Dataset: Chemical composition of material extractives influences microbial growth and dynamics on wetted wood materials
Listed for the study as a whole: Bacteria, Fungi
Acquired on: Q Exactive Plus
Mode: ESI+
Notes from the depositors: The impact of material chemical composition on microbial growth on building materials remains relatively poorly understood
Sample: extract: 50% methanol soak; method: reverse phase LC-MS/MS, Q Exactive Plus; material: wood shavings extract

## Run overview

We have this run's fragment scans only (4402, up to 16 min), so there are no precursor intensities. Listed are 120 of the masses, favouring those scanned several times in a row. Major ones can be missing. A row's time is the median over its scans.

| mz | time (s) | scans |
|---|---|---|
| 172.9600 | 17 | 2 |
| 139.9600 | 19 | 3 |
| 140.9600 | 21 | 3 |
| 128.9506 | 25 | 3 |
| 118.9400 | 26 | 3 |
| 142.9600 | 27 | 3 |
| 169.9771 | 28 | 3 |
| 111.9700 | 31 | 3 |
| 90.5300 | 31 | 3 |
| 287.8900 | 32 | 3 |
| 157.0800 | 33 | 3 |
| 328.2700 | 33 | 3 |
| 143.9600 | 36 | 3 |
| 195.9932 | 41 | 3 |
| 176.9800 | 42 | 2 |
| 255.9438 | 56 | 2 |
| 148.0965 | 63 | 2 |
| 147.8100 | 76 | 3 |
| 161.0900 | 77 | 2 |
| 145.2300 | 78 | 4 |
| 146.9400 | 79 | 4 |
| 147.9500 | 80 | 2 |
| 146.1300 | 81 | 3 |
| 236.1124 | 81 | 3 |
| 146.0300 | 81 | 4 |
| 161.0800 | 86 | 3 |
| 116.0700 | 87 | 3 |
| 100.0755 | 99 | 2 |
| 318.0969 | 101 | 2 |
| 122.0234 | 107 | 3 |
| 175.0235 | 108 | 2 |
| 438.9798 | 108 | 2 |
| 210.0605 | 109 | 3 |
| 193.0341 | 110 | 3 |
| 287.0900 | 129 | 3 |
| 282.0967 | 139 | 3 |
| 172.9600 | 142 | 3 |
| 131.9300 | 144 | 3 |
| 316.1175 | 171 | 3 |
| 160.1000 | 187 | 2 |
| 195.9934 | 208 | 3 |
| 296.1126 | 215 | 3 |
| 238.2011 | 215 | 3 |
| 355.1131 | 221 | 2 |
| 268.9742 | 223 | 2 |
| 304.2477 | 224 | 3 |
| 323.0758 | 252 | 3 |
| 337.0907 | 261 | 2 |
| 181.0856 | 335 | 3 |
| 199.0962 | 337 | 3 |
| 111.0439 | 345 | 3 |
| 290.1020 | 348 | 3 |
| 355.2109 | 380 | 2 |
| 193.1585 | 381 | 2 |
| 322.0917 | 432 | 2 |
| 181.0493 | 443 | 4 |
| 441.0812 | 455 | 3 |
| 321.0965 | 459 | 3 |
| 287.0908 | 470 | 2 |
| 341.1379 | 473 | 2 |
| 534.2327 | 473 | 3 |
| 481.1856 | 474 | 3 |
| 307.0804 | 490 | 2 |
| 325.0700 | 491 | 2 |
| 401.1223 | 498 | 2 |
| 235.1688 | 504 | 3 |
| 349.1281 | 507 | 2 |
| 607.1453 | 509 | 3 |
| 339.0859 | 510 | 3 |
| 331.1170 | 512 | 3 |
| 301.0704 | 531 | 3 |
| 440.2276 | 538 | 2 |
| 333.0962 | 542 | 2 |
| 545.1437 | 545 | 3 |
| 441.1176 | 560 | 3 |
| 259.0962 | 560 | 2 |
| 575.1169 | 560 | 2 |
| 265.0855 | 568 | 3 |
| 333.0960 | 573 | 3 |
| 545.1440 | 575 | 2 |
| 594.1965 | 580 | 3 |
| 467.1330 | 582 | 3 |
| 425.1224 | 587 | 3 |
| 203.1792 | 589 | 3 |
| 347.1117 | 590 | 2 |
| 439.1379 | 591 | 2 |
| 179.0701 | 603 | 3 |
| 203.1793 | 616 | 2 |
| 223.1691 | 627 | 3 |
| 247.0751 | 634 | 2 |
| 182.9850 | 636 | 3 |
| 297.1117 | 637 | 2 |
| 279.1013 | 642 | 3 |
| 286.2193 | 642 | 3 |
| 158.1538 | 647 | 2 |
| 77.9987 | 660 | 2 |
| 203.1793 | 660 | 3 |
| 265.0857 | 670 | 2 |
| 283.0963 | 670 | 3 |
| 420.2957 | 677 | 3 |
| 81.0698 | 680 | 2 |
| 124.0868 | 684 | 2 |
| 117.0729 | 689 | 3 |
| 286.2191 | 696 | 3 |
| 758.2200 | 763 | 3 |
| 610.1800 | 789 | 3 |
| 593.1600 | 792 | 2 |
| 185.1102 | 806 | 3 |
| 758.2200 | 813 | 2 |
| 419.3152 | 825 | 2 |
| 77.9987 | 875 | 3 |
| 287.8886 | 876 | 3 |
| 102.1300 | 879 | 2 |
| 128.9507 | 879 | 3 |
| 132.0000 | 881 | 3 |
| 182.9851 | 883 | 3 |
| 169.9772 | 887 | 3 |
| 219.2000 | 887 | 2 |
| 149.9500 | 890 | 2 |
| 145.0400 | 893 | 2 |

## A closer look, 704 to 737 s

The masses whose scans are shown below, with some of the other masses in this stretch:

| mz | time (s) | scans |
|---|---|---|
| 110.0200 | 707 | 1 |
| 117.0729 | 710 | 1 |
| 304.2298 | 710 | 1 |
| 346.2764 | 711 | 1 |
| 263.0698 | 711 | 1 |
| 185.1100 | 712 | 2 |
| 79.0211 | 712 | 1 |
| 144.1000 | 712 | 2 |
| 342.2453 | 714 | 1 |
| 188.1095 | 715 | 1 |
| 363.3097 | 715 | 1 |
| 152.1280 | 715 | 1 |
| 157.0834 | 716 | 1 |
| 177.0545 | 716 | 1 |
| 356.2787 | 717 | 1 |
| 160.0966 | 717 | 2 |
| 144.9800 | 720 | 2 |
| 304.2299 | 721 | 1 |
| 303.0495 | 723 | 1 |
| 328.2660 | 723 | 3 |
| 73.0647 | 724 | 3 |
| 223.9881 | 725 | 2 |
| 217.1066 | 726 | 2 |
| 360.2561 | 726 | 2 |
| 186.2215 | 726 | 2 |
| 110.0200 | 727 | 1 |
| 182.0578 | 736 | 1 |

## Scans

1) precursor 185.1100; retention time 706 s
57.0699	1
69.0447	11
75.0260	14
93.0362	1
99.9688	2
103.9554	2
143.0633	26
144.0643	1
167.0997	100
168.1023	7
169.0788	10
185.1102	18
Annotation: Mass differences fit H2O to 167.0997, C3H6 to 143.0633. Fragments with one fitting formula: 69.0447 C3H5N2+.

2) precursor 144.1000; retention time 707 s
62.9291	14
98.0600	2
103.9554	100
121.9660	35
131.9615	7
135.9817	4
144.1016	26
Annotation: Reads as inorganic or metal-containing ion.

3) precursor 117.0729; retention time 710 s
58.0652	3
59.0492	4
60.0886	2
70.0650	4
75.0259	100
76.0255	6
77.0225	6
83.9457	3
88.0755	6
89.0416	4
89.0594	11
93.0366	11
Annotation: Ranked ion formulas (unconfirmed): C6H13S+, score 0.28. Mass differences fit C3H6 to 75.0259.

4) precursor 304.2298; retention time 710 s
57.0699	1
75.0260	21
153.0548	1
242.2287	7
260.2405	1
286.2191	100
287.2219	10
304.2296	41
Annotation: Ranked ion formulas (unconfirmed): C16H34NO2S+, score 0.46. Mass differences fit H2O to 286.2191.

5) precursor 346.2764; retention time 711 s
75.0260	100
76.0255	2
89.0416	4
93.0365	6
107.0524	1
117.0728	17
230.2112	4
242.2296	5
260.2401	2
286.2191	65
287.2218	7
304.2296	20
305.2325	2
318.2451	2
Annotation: Ranked ion formulas (unconfirmed): C19H40NO2S+, score 0.76. Top candidate: [M+H]+ of C19H39NO2S. Mass differences fit C3H6 to 304.2296.

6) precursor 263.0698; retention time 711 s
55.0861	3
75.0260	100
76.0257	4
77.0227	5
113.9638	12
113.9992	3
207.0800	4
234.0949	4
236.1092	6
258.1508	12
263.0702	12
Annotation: Ranked ion formulas (unconfirmed): C9H15N2O5S+, score 0.14.

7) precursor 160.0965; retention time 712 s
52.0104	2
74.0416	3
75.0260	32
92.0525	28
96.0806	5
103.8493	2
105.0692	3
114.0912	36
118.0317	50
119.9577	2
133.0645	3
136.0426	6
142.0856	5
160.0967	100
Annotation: Likely formula C7H13NO3 ([M+H]+, ion C7H14NO3+).

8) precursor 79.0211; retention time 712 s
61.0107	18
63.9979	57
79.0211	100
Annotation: Likely Dimethyl sulfoxide, C[S+](C)[O-] or a close isomer (C2H6OS, [M+H]+).
Candidates for C2H6OS [M+H]+, with the chance of each: 45% Dimethyl sulfoxide, C[S+](C)[O-] | 55% something else

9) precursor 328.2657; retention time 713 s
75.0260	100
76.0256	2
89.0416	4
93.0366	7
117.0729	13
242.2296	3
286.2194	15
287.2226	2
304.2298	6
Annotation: Ranked ion formulas (unconfirmed): C19H38NOS+, score 0.50. Top candidate: [M+H]+ of C19H37NOS. Mass differences fit C3H6 to 286.2194.

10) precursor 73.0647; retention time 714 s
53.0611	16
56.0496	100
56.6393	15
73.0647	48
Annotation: Tentative composition C4H9O+. A better scan would help confirm this. Some main peaks are unassigned, so the spectrum may be mixed.

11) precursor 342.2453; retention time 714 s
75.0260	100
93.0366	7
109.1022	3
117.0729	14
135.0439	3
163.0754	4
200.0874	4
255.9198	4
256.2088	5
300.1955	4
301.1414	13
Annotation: Ranked ion formulas (unconfirmed): C19H36NO2S+, score 0.57. Top candidate: [M+H]+ of C19H35NO2S.

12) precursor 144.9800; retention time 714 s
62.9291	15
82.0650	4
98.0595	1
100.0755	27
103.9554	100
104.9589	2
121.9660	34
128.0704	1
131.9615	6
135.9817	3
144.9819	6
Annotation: Reads as inorganic or metal-containing ion.

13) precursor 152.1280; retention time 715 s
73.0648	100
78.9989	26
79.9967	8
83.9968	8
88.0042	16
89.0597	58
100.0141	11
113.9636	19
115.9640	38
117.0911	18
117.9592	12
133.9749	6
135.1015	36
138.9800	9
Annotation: [M+NH4]+ of C6H14O3; best candidate, uncertain: 2-(2-Ethoxyethoxy)ethanol, CCOCCOCCO. Likely class: Organooxygen compounds.
Candidates for C6H14O3 [M+NH4]+, with the chance of each: 58% 2-(2-Ethoxyethoxy)ethanol, CCOCCOCCO | 42% something else

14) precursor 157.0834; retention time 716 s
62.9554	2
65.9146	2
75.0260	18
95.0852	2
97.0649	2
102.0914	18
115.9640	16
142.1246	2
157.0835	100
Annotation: Composition C6H14NaO3+; not identified further. Another ion of the same compound would help confirm this.

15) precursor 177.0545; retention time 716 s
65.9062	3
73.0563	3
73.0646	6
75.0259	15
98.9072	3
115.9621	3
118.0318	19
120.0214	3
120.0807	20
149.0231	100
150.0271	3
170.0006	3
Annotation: Ranked ion formulas (unconfirmed): C10H9O3+, score 0.66. Mass differences fit C2H4 to 149.0231.

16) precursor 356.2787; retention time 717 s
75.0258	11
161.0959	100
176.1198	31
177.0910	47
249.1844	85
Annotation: [M+NH4]+ of C20H34O4; best candidate, uncertain: 1,4-bis(2-tert-butylperoxypropan-2-yl)benzene, CC(C)(C)OOC(C)(C)c1ccc(C(C)(C)OOC(C)(C)C)cc1.
Candidates for C20H34O4 [M+NH4]+, with the chance of each: 56% 1,4-bis(2-tert-butylperoxypropan-2-yl)benzene, CC(C)(C)OOC(C)(C)c1ccc(C(C)(C)OOC(C)(C)C)cc1 | 44% something else

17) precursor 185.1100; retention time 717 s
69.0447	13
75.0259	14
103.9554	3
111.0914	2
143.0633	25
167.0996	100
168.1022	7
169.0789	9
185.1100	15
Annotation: Mass differences fit H2O to 167.0996, C3H6 to 143.0633. Fragments with one fitting formula: 69.0447 C3H5N2+.

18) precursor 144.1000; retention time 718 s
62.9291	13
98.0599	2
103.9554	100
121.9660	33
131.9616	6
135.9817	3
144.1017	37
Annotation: Reads as inorganic or metal-containing ion.

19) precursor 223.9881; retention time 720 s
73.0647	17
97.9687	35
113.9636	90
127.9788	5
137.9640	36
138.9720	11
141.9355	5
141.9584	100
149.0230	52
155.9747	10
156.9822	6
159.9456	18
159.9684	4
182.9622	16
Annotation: Reads as inorganic or metal-containing ion.

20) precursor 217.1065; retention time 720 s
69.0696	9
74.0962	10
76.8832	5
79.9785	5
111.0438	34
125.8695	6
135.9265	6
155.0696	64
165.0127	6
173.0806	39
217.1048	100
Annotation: Fragments with one fitting formula: 111.0438 C6H7O2+, 74.0962 C4H12N+, 69.0696 C5H9+.

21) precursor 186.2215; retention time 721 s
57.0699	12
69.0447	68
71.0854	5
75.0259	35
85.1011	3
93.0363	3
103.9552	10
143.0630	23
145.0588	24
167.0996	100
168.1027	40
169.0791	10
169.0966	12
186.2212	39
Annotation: Tentative composition C12H28N+. The call may need more than this one scan. Some main peaks are unassigned, so the spectrum may be mixed.

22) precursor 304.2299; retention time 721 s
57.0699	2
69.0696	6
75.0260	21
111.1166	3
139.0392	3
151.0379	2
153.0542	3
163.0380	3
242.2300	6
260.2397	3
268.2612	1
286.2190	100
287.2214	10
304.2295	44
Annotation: Ranked ion formulas (unconfirmed): C16H34NO2S+, score 0.43. Mass differences fit H2O to 286.2190. Fragments with one fitting formula: 69.0696 C5H9+.

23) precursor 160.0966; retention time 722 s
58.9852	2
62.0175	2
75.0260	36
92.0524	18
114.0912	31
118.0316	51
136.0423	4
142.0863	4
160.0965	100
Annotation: Likely formula C7H13NO3 ([M+H]+, ion C7H14NO3+).

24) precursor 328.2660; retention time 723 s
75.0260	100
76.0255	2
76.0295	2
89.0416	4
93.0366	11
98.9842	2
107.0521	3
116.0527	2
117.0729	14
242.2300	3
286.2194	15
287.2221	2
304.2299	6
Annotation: Ranked ion formulas (unconfirmed): C19H38NOS+, score 0.55. Top candidate: [M+H]+ of C19H37NOS. Mass differences fit C3H6 to 286.2194.

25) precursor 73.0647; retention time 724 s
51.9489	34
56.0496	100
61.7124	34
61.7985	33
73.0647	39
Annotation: Tentative composition C4H9O+. A better scan would help confirm this. Some main peaks are unassigned, so the spectrum may be mixed.

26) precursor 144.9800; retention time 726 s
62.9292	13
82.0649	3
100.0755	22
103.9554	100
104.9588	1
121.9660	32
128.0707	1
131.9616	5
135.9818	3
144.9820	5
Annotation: Reads as inorganic or metal-containing ion.

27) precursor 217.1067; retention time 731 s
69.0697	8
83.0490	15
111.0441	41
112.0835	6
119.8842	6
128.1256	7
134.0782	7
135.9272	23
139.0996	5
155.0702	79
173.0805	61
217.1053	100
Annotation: Ranked ion formulas (unconfirmed): C10H17O5+, score 0.71. Top candidate: [M+H]+ of C10H16O5. Fragments with one fitting formula: 155.0702 C8H11O3+, 111.0441 C6H7O2+, 83.0490 C5H7O+, 69.0697 C5H9+.

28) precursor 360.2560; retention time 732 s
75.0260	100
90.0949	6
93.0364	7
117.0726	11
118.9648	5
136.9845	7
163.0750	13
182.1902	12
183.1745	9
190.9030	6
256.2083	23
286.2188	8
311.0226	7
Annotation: Ranked ion formulas (unconfirmed): C19H38NO3S+, score 0.89. Top candidate: [M+H]+ of C19H37NO3S.

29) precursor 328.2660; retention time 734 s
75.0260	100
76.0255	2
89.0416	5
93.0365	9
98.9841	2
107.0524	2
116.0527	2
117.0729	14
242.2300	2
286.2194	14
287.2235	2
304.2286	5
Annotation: Ranked ion formulas (unconfirmed): C19H38NOS+, score 0.20. Mass differences fit C3H6 to 286.2194.

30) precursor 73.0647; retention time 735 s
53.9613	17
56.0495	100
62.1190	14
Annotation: Tentative composition C4H9O+. A better scan would help confirm this. Some main peaks are unassigned, so the spectrum may be mixed.

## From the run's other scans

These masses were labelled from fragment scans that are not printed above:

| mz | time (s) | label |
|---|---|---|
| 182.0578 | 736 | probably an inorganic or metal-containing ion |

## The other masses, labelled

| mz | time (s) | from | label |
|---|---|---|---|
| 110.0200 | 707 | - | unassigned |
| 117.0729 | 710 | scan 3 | unassigned |
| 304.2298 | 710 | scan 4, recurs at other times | unassigned (perhaps background, or a peak's tail) |
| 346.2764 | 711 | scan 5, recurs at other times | unassigned (perhaps background, or a peak's tail) |
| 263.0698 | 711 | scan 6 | unassigned |
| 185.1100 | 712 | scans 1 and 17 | unassigned |
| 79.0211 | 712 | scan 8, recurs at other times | likely Dimethyl sulfoxide or an isomer, C2H6OS [M+H]+, usually a lab contaminant (perhaps background, or a peak's tail) |
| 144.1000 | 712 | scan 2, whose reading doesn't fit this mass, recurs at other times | unassigned (perhaps background, or a peak's tail) |
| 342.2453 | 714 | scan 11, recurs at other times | unassigned (perhaps background, or a peak's tail) |
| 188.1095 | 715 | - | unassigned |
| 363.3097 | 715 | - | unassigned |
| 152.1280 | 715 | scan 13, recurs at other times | tentatively 2-(2-Ethoxyethoxy)ethanol, C6H14O3 [M+NH4]+, usually a lab contaminant (perhaps background, or a peak's tail) |
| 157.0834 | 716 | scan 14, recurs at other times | probably C6H14NaO3+ (perhaps background, or a peak's tail) |
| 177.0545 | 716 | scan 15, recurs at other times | unassigned (perhaps background, or a peak's tail) |
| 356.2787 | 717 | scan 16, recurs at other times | tentatively 1,4-bis(2-tert-butylperoxypropan-2-yl)benzene, C20H34O4 [M+NH4]+, usually a lab contaminant (perhaps background, or a peak's tail) |
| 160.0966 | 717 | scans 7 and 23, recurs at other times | probably C7H13NO3 [M+H]+ (perhaps background, or a peak's tail) |
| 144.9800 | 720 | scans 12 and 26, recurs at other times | probably an inorganic or metal-containing ion (perhaps background, or a peak's tail) |
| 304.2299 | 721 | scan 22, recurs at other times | unassigned (perhaps background, or a peak's tail) |
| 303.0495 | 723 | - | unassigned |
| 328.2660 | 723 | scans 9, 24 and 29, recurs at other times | unassigned (perhaps background, or a peak's tail) |
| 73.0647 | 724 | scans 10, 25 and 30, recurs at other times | tentatively C4H9O+ (the spectrum may be mixed) (perhaps background, or a peak's tail) |
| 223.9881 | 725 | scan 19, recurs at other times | probably an inorganic or metal-containing ion (perhaps background, or a peak's tail) |
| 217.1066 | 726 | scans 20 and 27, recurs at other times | unassigned (perhaps background, or a peak's tail) |
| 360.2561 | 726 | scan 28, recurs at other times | unassigned (perhaps background, or a peak's tail) |
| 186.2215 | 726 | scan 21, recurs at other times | tentatively C12H28N+ (the spectrum may be mixed) (perhaps background, or a peak's tail) |
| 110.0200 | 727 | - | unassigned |